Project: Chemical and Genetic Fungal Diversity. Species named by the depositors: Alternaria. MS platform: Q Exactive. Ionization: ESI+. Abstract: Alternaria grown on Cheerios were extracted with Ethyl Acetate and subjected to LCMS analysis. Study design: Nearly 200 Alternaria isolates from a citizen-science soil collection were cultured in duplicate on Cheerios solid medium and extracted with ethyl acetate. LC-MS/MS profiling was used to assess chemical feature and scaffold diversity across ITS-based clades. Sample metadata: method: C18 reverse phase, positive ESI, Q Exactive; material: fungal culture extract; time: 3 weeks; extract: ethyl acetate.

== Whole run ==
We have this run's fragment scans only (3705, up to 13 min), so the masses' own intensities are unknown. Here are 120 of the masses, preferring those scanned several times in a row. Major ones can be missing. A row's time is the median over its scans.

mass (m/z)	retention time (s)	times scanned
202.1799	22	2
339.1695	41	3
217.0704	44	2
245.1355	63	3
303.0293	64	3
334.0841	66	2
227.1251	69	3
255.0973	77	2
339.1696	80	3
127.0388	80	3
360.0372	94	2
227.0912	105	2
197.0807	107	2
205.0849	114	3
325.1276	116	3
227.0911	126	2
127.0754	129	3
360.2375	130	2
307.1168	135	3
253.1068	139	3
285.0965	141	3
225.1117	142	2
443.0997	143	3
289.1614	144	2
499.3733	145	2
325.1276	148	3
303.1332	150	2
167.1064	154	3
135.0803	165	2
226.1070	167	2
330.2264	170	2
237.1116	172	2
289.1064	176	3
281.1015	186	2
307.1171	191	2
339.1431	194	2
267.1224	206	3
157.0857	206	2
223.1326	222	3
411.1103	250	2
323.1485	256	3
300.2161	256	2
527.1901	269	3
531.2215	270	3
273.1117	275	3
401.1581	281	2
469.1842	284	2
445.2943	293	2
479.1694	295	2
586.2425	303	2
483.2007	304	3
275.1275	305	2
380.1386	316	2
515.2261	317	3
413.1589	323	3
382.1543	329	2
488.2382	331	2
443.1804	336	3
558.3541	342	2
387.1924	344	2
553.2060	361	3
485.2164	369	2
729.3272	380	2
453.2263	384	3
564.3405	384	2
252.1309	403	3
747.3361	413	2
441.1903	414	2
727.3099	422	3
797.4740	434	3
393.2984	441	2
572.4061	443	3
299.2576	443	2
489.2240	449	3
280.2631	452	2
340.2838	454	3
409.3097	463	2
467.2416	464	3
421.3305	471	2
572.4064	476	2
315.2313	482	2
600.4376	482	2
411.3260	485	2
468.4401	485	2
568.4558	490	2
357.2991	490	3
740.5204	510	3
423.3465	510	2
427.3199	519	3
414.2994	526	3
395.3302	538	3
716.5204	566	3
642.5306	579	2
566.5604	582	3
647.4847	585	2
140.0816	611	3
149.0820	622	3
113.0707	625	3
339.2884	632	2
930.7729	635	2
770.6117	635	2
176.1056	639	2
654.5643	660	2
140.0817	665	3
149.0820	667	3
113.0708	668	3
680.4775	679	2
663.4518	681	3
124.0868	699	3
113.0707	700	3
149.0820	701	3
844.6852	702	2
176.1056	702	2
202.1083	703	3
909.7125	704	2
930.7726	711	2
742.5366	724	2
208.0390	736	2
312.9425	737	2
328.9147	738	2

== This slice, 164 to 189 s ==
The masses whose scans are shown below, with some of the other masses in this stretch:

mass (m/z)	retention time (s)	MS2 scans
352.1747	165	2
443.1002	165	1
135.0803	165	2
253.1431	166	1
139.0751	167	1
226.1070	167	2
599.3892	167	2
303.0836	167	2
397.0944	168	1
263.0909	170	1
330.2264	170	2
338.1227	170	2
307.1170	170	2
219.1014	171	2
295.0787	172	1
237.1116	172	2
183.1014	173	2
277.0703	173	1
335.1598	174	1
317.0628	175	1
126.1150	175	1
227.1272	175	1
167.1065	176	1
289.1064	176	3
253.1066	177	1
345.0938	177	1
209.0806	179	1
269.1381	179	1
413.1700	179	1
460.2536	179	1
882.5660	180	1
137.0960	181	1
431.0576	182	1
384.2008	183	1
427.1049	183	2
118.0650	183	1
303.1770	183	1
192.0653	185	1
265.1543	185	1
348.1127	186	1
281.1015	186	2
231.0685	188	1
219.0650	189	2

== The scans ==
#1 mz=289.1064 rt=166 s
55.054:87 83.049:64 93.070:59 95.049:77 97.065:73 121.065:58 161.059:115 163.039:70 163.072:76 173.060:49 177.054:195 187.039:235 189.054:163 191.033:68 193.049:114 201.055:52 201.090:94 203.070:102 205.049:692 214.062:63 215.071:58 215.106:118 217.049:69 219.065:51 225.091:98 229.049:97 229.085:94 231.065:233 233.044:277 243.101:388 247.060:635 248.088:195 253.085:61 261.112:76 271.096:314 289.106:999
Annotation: Ion formula C16H17O5+; adduct and structure open.
Fragment ions:
- 55.054: C4H7+
- 83.049: C5H7O+
- 93.070: C7H9+ (C9H8O5 lost)
- 95.049: C6H7O+ (C10H10O4 lost)
- 97.065: C6H9O+ (C10H8O4 lost)
- 121.065: C8H9O+ (C8H8O4 lost)
- 161.059: C10H9O2+ (C6H8O3 lost)
- 163.039: C9H7O3+ (C7H10O2 lost)
- 173.060: C11H9O2+ (C5H8O3 lost)
- 177.054: C10H9O3+ (C6H8O2 lost)
- 187.039: C11H7O3+ (C5H10O2 lost)
- 189.054: C11H9O3+ (C5H8O2 lost)
- 191.033: C10H7O4+ (C6H10O lost)
- 193.049: C10H9O4+ (C6H8O lost)
- 201.055: C12H9O3+ (C4H8O2 lost)
- 201.090: C13H13O2+ (C3H4O3 lost)
- 203.070: C12H11O3+ (C4H6O2 lost)
- 205.049: C11H9O4+ (C5H8O lost)
- 215.071: C13H11O3+ (C3H6O2 lost)
- 215.106: C14H15O2+ (C2H2O3 lost)
- 217.049: C12H9O4+ (C4H8O lost)
- 219.065: C12H11O4+ (C4H6O lost)
- 225.091: C15H13O2+ (CH2O2 + H2O lost)
- 229.049: C13H9O4+ (C3H8O lost)
- 229.085: C14H13O3+ (C2H4O2 lost)
- 231.065: C13H11O4+ (C3H6O lost)
- 233.044: C12H9O5+ (C4H8 lost)
- 243.101: C15H15O3+ (CH2O2 lost)
- 247.060: C13H11O5+ (C3H6 lost)
- 253.085: C16H13O3+ (2 H2O lost)
- 261.112: C15H17O4+ (CO lost)
- 271.096: C16H15O4+ (H2O lost)
- 289.106: C16H17O5+ (precursor)

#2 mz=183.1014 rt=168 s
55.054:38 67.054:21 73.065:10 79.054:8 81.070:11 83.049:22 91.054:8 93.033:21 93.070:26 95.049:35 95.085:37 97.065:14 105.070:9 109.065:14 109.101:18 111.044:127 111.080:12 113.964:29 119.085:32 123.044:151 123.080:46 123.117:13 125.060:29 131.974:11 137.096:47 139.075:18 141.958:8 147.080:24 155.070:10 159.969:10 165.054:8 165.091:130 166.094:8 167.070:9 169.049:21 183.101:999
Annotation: Ion formula C10H15O3+; adduct and structure open.
Fragment ions:
- 55.054: C4H7+ (C6H8O3 lost)
- 67.054: C5H7+ (C5H8O3 lost)
- 73.065: C4H9O+ (C6H6O2 lost)
- 79.054: C6H7+ (C4H8O3 lost)
- 81.070: C6H9+ (C4H6O3 lost)
- 83.049: C5H7O+ (C5H8O2 lost)
- 91.054: C7H7+ (C3H8O3 lost)
- 93.033: C6H5O+ (C4H10O2 lost)
- 93.070: C7H9+ (C3H6O3 lost)
- 95.049: C6H7O+ (C4H8O2 lost)
- 95.085: C7H11+ (C3H4O3 lost)
- 97.065: C6H9O+ (C4H6O2 lost)
- 105.070: C8H9+ (C2H6O3 lost)
- 109.065: C7H9O+ (C3H6O2 lost)
- 109.101: C8H13+ (C2H2O3 lost)
- 111.044: C6H7O2+ (C4H8O lost)
- 111.080: C7H11O+ (C3H4O2 lost)
- 119.085: C9H11+ (CH2O2 + H2O lost)
- 123.044: C7H7O2+ (C3H8O lost)
- 123.080: C8H11O+ (C2H4O2 lost)
- 125.060: C7H9O2+ (C3H6O lost)
- 137.096: C9H13O+ (CH2O2 lost)
- 139.075: C8H11O2+ (C2H4O lost)
- 147.080: C10H11O+ (2 H2O lost)
- 155.070: C8H11O3+ (C2H4 lost)
- 165.091: C10H13O2+ (H2O lost)
- 167.070: C9H11O3+ (CH4 lost)
- 183.101: C10H15O3+ (precursor)

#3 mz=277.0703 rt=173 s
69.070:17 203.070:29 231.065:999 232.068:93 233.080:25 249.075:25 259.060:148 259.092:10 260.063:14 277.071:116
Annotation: Ion formula C14H13O6+; adduct and structure open.
Fragment ions:
- 231.065: C13H11O4+ (CH2O2 lost)
- 259.060: C14H11O5+ (H2O lost)
- 277.071: C14H13O6+ (precursor)

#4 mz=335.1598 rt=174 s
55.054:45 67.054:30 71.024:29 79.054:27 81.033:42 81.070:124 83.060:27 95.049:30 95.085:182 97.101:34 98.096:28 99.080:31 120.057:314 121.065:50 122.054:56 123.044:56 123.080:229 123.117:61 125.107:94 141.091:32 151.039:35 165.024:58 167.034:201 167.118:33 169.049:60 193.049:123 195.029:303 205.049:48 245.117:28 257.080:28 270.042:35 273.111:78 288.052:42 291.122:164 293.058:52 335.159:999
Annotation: Formula candidates: C17H23N2O5+, score 0.58. Assuming C17H23N2O5+: fragment formulas: 291.122 C16H19O5+, 273.111 C16H17O4+, 257.080 C15H13O4+, 245.117 C15H17O3+, 205.049 C11H9O4+, 195.029 C9H7O5+, 193.049 C10H9O4+, 169.049 C8H9O4+, 167.118 C9H15N2O+, 167.034 C8H7O4+, 151.039 C8H7O3+, 141.091 C8H13O2+, 125.107 C7H13N2+, 123.117 C9H15+, 123.080 C8H11O+, 123.044 C7H7O2+, 121.065 C8H9O+, 99.080 C6H11O+, 98.096 C6H12N+, 97.101 C7H13+, 95.085 C7H11+, 95.049 C6H7O+, 83.060 C4H7N2+, 81.070 C6H9+, 81.033 C5H5O+, 79.054 C6H7+, 71.024 C2H3N2O+, 67.054 C5H7+, 55.054 C4H7+.

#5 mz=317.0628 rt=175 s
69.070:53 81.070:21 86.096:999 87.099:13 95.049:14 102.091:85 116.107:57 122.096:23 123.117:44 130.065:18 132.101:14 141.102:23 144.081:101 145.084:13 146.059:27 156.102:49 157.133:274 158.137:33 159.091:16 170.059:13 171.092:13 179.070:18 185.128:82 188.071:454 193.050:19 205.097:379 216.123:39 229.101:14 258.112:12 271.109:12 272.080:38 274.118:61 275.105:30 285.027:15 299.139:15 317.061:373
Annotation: Low-mass fragments fit 116.107 C6H14NO+, 102.091 C5H12NO+, 86.096 C5H12N+, 69.070 C5H9+.

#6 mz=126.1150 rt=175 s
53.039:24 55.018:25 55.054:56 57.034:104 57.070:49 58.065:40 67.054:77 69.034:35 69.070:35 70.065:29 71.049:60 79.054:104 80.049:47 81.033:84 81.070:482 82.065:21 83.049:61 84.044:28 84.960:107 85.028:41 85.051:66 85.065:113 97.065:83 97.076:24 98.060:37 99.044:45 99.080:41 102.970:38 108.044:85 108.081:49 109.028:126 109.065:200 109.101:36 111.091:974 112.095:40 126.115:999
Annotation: Low-mass fragments fit 111.091 C6H11N2+, 81.070 C6H9+, 67.054 C5H7+, 57.070 C4H9+, 55.054 C4H7+.

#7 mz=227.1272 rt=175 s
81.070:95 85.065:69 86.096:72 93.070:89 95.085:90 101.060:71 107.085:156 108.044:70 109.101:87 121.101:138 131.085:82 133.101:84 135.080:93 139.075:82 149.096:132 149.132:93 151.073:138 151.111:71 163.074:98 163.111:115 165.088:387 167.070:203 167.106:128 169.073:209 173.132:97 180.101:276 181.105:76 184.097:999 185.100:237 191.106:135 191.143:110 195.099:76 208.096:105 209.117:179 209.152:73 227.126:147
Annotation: Ion formula probably C12H19O4+. Much of the strong signal is not assigned to this ion.

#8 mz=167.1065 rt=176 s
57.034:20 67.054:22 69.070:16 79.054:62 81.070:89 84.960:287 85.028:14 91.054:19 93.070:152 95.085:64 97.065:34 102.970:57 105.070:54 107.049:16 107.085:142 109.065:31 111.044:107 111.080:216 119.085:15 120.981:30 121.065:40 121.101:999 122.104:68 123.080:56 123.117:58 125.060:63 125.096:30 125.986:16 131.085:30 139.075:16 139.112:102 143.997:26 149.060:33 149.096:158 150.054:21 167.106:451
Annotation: Ion formula C10H15O2+; adduct and structure open.
Fragment ions:
- 79.054: C6H7+ (C4H8O2 lost)
- 81.070: C6H9+ (C4H6O2 lost)
- 93.070: C7H9+ (C3H6O2 lost)
- 95.085: C7H11+ (C3H4O2 lost)
- 105.070: C8H9+ (C2H6O2 lost)
- 107.085: C8H11+ (C2H4O2 lost)
- 111.044: C6H7O2+ (C4H8 lost)
- 111.080: C7H11O+ (C3H4O lost)
- 121.065: C8H9O+ (C2H6O lost)
- 121.101: C9H13+ (CH2O2 lost)
- 123.080: C8H11O+ (C2H4O lost)
- 123.117: C9H15+ (CO2 lost)
- 125.060: C7H9O2+ (C3H6 lost)
- 139.112: C9H15O+ (CO lost)
- 149.096: C10H13O+ (H2O lost)
- 167.106: C10H15O2+ (precursor)

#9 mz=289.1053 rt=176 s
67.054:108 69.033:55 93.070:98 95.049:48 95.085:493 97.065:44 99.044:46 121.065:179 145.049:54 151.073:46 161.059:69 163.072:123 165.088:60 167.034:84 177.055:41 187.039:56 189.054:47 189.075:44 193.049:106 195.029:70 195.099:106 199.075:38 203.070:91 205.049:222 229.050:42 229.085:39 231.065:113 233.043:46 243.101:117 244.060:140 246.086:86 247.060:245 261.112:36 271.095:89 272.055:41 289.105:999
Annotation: Ion formula probably C16H17O5+. Another ion of the same compound would help confirm this.
Fragment ions:
- 67.054: C5H7+
- 69.033: C4H5O+
- 93.070: C7H9+ (C9H8O5 lost)
- 95.049: C6H7O+ (C10H10O4 lost)
- 95.085: C7H11+ (C9H6O5 lost)
- 97.065: C6H9O+ (C10H8O4 lost)
- 99.044: C5H7O2+ (C11H10O3 lost)
- 121.065: C8H9O+ (C8H8O4 lost)
- 145.049: C6H9O4+ (C10H8O lost)
- 161.059: C10H9O2+ (C6H8O3 lost)
- 167.034: C8H7O4+ (C8H10O lost)
- 177.055: C10H9O3+ (C6H8O2 lost)
- 187.039: C11H7O3+ (C5H10O2 lost)
- 189.054: C11H9O3+ (C5H8O2 lost)
- 189.075: C8H13O5+ (C8H4 lost)
- 193.049: C10H9O4+ (C6H8O lost)
- 195.029: C9H7O5+ (C7H10 lost)
- 199.075: C13H11O2+ (C3H6O3 lost)
- 203.070: C12H11O3+ (C4H6O2 lost)
- 205.049: C11H9O4+ (C5H8O lost)
- 229.085: C14H13O3+ (C2H4O2 lost)
- 231.065: C13H11O4+ (C3H6O lost)
- 233.043: C12H9O5+ (C4H8 lost)
- 243.101: C15H15O3+ (CH2O2 lost)
- 247.060: C13H11O5+ (C3H6 lost)
- 261.112: C15H17O4+ (CO lost)
- 271.095: C16H15O4+ (H2O lost)
- 289.105: C16H17O5+ (precursor)

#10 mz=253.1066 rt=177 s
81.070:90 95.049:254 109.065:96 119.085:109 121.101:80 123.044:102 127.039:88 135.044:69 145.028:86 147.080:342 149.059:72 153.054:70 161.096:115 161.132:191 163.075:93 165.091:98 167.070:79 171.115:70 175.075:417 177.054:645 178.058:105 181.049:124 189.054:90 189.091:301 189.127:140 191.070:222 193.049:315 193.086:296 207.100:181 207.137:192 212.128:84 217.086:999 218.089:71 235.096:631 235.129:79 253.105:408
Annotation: C13H17O5+; most likely C13H16O5 as [M+H]+. No structure assigned.
Fragment ions:
- 81.070: C6H9+ (C7H8O5 lost)
- 95.049: C6H7O+ (C7H10O4 lost)
- 109.065: C7H9O+ (C6H8O4 lost)
- 119.085: C9H11+ (C4H6O5 lost)
- 121.101: C9H13+ (C4H4O5 lost)
- 123.044: C7H7O2+ (C6H10O3 lost)
- 127.039: C6H7O3+ (C7H10O2 lost)
- 135.044: C8H7O2+ (C5H10O3 lost)
- 147.080: C10H11O+ (C3H6O4 lost)
- 149.059: C9H9O2+ (C4H8O3 lost)
- 153.054: C8H9O3+ (C5H8O2 lost)
- 161.096: C11H13O+ (C2H4O4 lost)
- 163.075: C10H11O2+ (C3H6O3 lost)
- 165.091: C10H13O2+ (C3H4O3 lost)
- 167.070: C9H11O3+ (C4H6O2 lost)
- 175.075: C11H11O2+ (C2H6O3 lost)
- 177.054: C10H9O3+ (C3H8O2 lost)
- 181.049: C9H9O4+ (C4H8O lost)
- 189.054: C11H9O3+
- 189.091: C12H13O2+ (CH2O2 + H2O lost)
- 191.070: C11H11O3+ (C2H6O2 lost)
- 193.049: C10H9O4+ (C3H8O lost)
- 193.086: C11H13O3+ (C2H4O2 lost)
- 207.100: C12H15O3+ (CH2O2 lost)
- 217.086: C13H13O3+ (2 H2O lost)
- 235.096: C13H15O4+ (H2O lost)
- 253.105: C13H17O5+ (precursor)

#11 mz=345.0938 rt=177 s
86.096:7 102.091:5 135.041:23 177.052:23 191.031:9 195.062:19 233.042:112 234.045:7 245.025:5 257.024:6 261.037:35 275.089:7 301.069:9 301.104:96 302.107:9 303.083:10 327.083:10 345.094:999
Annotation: Ion formula probably C16H18NaO7+.
Fragment ions:
- 135.041: C6H8NaO2+
- 177.052: C8H10NaO3+ (C8H8O4 lost)
- 191.031: C8H8NaO4+ (C8H10O3 lost)
- 195.062: C8H12NaO4+ (C8H6O3 lost)
- 233.042: C10H10NaO5+ (C6H8O2 lost)
- 261.037: C11H10NaO6+ (C5H8O lost)
- 275.089: C13H16NaO5+ (C3H2O2 lost)
- 301.069: C14H14NaO6+ (C2H4O lost)
- 301.104: C15H18NaO5+ (CO2 lost)
- 303.083: C14H16NaO6+ (C2H2O lost)
- 327.083: C16H16NaO6+ (H2O lost)
- 345.094: C16H18NaO7+ (precursor)

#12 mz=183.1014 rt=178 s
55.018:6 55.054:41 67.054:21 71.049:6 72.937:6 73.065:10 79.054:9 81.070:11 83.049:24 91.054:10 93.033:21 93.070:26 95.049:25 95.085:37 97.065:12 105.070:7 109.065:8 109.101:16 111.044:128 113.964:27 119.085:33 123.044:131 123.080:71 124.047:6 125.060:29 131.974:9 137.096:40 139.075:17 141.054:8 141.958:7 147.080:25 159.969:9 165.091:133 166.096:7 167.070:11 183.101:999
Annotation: Ion formula C10H15O3+; adduct and structure open.
Fragment ions:
- 55.018: C3H3O+ (C7H12O2 lost)
- 55.054: C4H7+ (C6H8O3 lost)
- 67.054: C5H7+ (C5H8O3 lost)
- 71.049: C4H7O+ (C6H8O2 lost)
- 73.065: C4H9O+ (C6H6O2 lost)
- 79.054: C6H7+ (C4H8O3 lost)
- 81.070: C6H9+ (C4H6O3 lost)
- 83.049: C5H7O+ (C5H8O2 lost)
- 91.054: C7H7+ (C3H8O3 lost)
- 93.033: C6H5O+ (C4H10O2 lost)
- 93.070: C7H9+ (C3H6O3 lost)
- 95.049: C6H7O+ (C4H8O2 lost)
- 95.085: C7H11+ (C3H4O3 lost)
- 97.065: C6H9O+ (C4H6O2 lost)
- 105.070: C8H9+ (C2H6O3 lost)
- 109.065: C7H9O+ (C3H6O2 lost)
- 109.101: C8H13+ (C2H2O3 lost)
- 111.044: C6H7O2+ (C4H8O lost)
- 119.085: C9H11+ (CH2O2 + H2O lost)
- 123.044: C7H7O2+ (C3H8O lost)
- 123.080: C8H11O+ (C2H4O2 lost)
- 125.060: C7H9O2+ (C3H6O lost)
- 137.096: C9H13O+ (CH2O2 lost)
- 139.075: C8H11O2+ (C2H4O lost)
- 141.054: C7H9O3+ (C3H6 lost)
- 147.080: C10H11O+ (2 H2O lost)
- 165.091: C10H13O2+ (H2O lost)
- 167.070: C9H11O3+ (CH4 lost)
- 183.101: C10H15O3+ (precursor)

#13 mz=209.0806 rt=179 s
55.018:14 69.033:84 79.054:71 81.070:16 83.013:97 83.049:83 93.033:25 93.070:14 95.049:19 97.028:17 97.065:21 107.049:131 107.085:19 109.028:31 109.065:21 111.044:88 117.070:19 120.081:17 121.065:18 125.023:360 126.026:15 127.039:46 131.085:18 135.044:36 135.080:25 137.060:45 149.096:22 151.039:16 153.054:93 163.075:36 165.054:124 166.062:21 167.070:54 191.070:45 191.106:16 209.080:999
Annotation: Ion formula C11H13O4+; adduct and structure open.
Fragment ions:
- 69.033: C4H5O+ (C7H8O3 lost)
- 79.054: C6H7+ (C5H6O4 lost)
- 81.070: C6H9+ (C5H4O4 lost)
- 83.013: C4H3O2+ (C7H10O2 lost)
- 83.049: C5H7O+ (C6H6O3 lost)
- 93.033: C6H5O+ (C5H8O3 lost)
- 95.049: C6H7O+ (C5H6O3 lost)
- 97.028: C5H5O2+ (C6H8O2 lost)
- 97.065: C6H9O+ (C5H4O3 lost)
- 107.049: C7H7O+ (C4H6O3 lost)
- 107.085: C8H11+ (C3H2O4 lost)
- 109.028: C6H5O2+ (C5H8O2 lost)
- 109.065: C7H9O+ (C4H4O3 lost)
- 111.044: C6H7O2+ (C5H6O2 lost)
- 117.070: C9H9+ (C2H4O4 lost)
- 121.065: C8H9O+ (C3H4O3 lost)
- 125.023: C6H5O3+ (C5H8O lost)
- 127.039: C6H7O3+ (C5H6O lost)
- 131.085: C10H11+ (CH2O4 lost)
- 135.044: C8H7O2+ (C3H6O2 lost)
- 135.080: C9H11O+ (C2H2O3 lost)
- 137.060: C8H9O2+ (C3H4O2 lost)
- 151.039: C8H7O3+ (C3H6O lost)
- 153.054: C8H9O3+ (C3H4O lost)
- 163.075: C10H11O2+ (CH2O2 lost)
- 165.054: C9H9O3+ (C2H4O lost)
- 167.070: C9H11O3+ (C2H2O lost)
- 191.070: C11H11O3+ (H2O lost)
- 209.080: C11H13O4+ (precursor)

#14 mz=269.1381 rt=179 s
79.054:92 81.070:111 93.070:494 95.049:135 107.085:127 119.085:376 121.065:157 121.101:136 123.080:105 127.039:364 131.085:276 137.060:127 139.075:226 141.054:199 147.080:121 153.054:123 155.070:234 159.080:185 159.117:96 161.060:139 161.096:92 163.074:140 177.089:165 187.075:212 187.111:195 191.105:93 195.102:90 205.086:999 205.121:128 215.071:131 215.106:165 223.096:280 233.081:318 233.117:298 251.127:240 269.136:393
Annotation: Ion formula C14H21O5+; adduct and structure open.
Fragment ions:
- 79.054: C6H7+ (C8H14O5 lost)
- 81.070: C6H9+ (C8H12O5 lost)
- 93.070: C7H9+ (C7H12O5 lost)
- 95.049: C6H7O+ (C8H14O4 lost)
- 107.085: C8H11+ (C6H10O5 lost)
- 119.085: C9H11+ (C5H10O5 lost)
- 121.065: C8H9O+ (C6H12O4 lost)
- 121.101: C9H13+ (C5H8O5 lost)
- 123.080: C8H11O+ (C6H10O4 lost)
- 127.039: C6H7O3+ (C8H14O2 lost)
- 131.085: C10H11+ (C4H10O5 lost)
- 137.060: C8H9O2+ (C6H12O3 lost)
- 139.075: C8H11O2+ (C6H10O3 lost)
- 141.054: C7H9O3+ (C7H12O2 lost)
- 147.080: C10H11O+ (C4H10O4 lost)
- 153.054: C8H9O3+ (C6H12O2 lost)
- 155.070: C8H11O3+ (C6H10O2 lost)
- 159.080: C11H11O+
- 159.117: C12H15+ (C2H6O5 lost)
- 161.096: C11H13O+ (C3H8O4 lost)
- 187.075: C12H11O2+
- 187.111: C13H15O+
- 191.105: C12H15O2+ (C2H6O3 lost)
- 195.102: C11H15O3+ (C3H6O2 lost)
- 205.086: C12H13O3+
- 215.106: C14H15O2+ (3 H2O lost)
- 223.096: C12H15O4+ (C2H6O lost)
- 233.117: C14H17O3+ (2 H2O lost)
- 251.127: C14H19O4+ (H2O lost)
- 269.136: C14H21O5+ (precursor)

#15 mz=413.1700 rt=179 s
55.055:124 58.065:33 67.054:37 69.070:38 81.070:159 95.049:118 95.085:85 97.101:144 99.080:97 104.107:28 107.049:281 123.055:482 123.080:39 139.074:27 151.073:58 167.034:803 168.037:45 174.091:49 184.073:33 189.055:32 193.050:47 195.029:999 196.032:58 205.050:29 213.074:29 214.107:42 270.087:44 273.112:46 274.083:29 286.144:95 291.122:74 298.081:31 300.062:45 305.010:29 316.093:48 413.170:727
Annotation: Formula candidates: C22H25N2O6+, score 0.83. If right, neutral C22H24N2O6, [M+H]+. Assuming C22H25N2O6+: fragments: 291.122 C16H19O5+, 286.144 C17H20NO3+, 273.112 C16H17O4+, 214.107 C10H16NO4+, 195.029 C9H7O5+, 193.050 C10H9O4+, 174.091 C11H12NO+, 167.034 C8H7O4+, 123.055 C6H7N2O+, 107.049 C7H7O+, 99.080 C6H11O+, 97.101 C7H13+, 95.085 C7H11+, 95.049 C6H7O+, 81.070 C6H9+, 55.055 C4H7+.

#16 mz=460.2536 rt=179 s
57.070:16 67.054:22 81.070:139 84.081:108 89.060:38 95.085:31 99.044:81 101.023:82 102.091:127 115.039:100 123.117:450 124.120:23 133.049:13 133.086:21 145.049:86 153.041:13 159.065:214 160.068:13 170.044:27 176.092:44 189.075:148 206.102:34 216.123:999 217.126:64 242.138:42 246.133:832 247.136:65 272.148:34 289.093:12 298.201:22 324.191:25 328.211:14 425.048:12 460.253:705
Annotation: C22H38NO9+; most likely C22H37NO9 as [M+H]+. No structure assigned.
Fragment ions:
- 81.070: C6H9+
- 84.081: C5H10N+
- 99.044: C5H7O2+
- 101.023: C4H5O3+
- 102.091: C5H12NO+
- 115.039: C5H7O3+
- 123.117: C9H15+
- 145.049: C6H9O4+
- 159.065: C7H11O4+
- 176.092: C7H14NO4+
- 189.075: C8H13O5+
- 216.123: C10H18NO4+
- 242.138: C12H20NO4+
- 246.133: C11H20NO5+
- 460.253: C22H38NO9+ (precursor)
Candidates for C22H37NO9 [M+H]+, with the chance of each:
- COC(=O)CCC(=O)OC1CC(C)(C)N(CCOC(=O)CCC(=O)OCCO)C(C)(C)C1 (in silico) 20%
- none of these 80%

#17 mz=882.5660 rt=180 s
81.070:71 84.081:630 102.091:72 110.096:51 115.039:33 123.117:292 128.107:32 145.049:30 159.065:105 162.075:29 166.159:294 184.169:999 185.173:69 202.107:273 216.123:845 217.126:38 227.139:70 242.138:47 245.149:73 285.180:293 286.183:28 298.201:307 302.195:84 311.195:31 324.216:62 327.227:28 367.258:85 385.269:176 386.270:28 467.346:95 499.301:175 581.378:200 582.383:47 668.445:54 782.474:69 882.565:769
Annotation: Low-mass fragments fit 166.159 C11H20N+, 159.065 C7H11O4+, 123.117 C9H15+, 110.096 C7H12N+, 102.091 C5H12NO+, 84.081 C5H10N+, 81.070 C6H9+.

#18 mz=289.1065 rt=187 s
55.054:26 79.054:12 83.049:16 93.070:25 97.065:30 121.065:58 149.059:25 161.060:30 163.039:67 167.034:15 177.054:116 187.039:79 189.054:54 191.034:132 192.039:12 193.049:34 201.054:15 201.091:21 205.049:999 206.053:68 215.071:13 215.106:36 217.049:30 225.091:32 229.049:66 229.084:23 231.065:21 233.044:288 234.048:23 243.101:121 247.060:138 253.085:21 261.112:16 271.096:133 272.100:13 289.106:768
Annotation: Level 3: related to the [M+H]+ ion of alpha-Lapachone, CC1(C)CCC2=C(O1)C(=O)c1ccccc1C2=O, with +CH2O2 (+46.0055 Da). Formula C16H16O5, [M+H]+. Treat the relationship as a lead only.
Fragment ions:
- 177.054: C10H9O3+ (C6H8O2 lost)
- 187.039: C11H7O3+ (C5H10O2 lost)
- 201.054: C12H9O3+ (C4H8O2 lost)
- 205.049: C11H9O4+ (C5H8O lost)
- 225.091: C15H13O2+ (CH2O2 + H2O lost)
- 229.049: C13H9O4+ (C3H8O lost)
- 233.044: C12H9O5+ (C4H8 lost)
- 243.101: C15H15O3+ (CH2O2 lost)
- 247.060: C13H11O5+ (C3H6 lost)
- 271.096: C16H15O4+ (H2O lost)
- 289.106: C16H17O5+ (precursor)

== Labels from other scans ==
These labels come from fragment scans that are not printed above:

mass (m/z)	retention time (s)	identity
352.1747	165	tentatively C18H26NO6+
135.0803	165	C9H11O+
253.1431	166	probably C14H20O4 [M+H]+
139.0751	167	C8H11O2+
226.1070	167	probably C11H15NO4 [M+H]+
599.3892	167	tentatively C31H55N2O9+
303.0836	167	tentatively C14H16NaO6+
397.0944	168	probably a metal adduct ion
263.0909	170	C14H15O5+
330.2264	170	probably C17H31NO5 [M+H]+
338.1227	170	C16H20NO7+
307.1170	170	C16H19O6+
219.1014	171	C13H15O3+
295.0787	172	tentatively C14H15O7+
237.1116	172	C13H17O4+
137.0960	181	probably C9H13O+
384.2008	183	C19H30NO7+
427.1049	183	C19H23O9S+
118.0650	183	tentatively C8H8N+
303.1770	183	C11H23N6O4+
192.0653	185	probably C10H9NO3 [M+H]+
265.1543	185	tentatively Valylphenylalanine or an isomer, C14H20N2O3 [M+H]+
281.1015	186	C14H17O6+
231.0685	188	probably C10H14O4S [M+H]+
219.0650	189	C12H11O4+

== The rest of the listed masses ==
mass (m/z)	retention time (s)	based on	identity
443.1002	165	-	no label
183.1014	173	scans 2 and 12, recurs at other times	C10H15O3+ (perhaps background, or a peak's tail)
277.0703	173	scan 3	C14H13O6+
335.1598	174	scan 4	no label
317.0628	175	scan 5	no label
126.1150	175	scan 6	no label
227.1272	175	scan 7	tentatively C12H19O4+ (the spectrum may be mixed)
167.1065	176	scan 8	C10H15O2+
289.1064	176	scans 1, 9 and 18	probably C16H16O5 [M+H]+
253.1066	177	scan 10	probably C13H16O5 [M+H]+
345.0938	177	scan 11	tentatively C16H18NaO7+
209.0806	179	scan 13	C11H13O4+
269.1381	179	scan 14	C14H21O5+
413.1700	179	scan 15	no label
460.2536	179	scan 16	probably C22H37NO9 [M+H]+
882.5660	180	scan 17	no label
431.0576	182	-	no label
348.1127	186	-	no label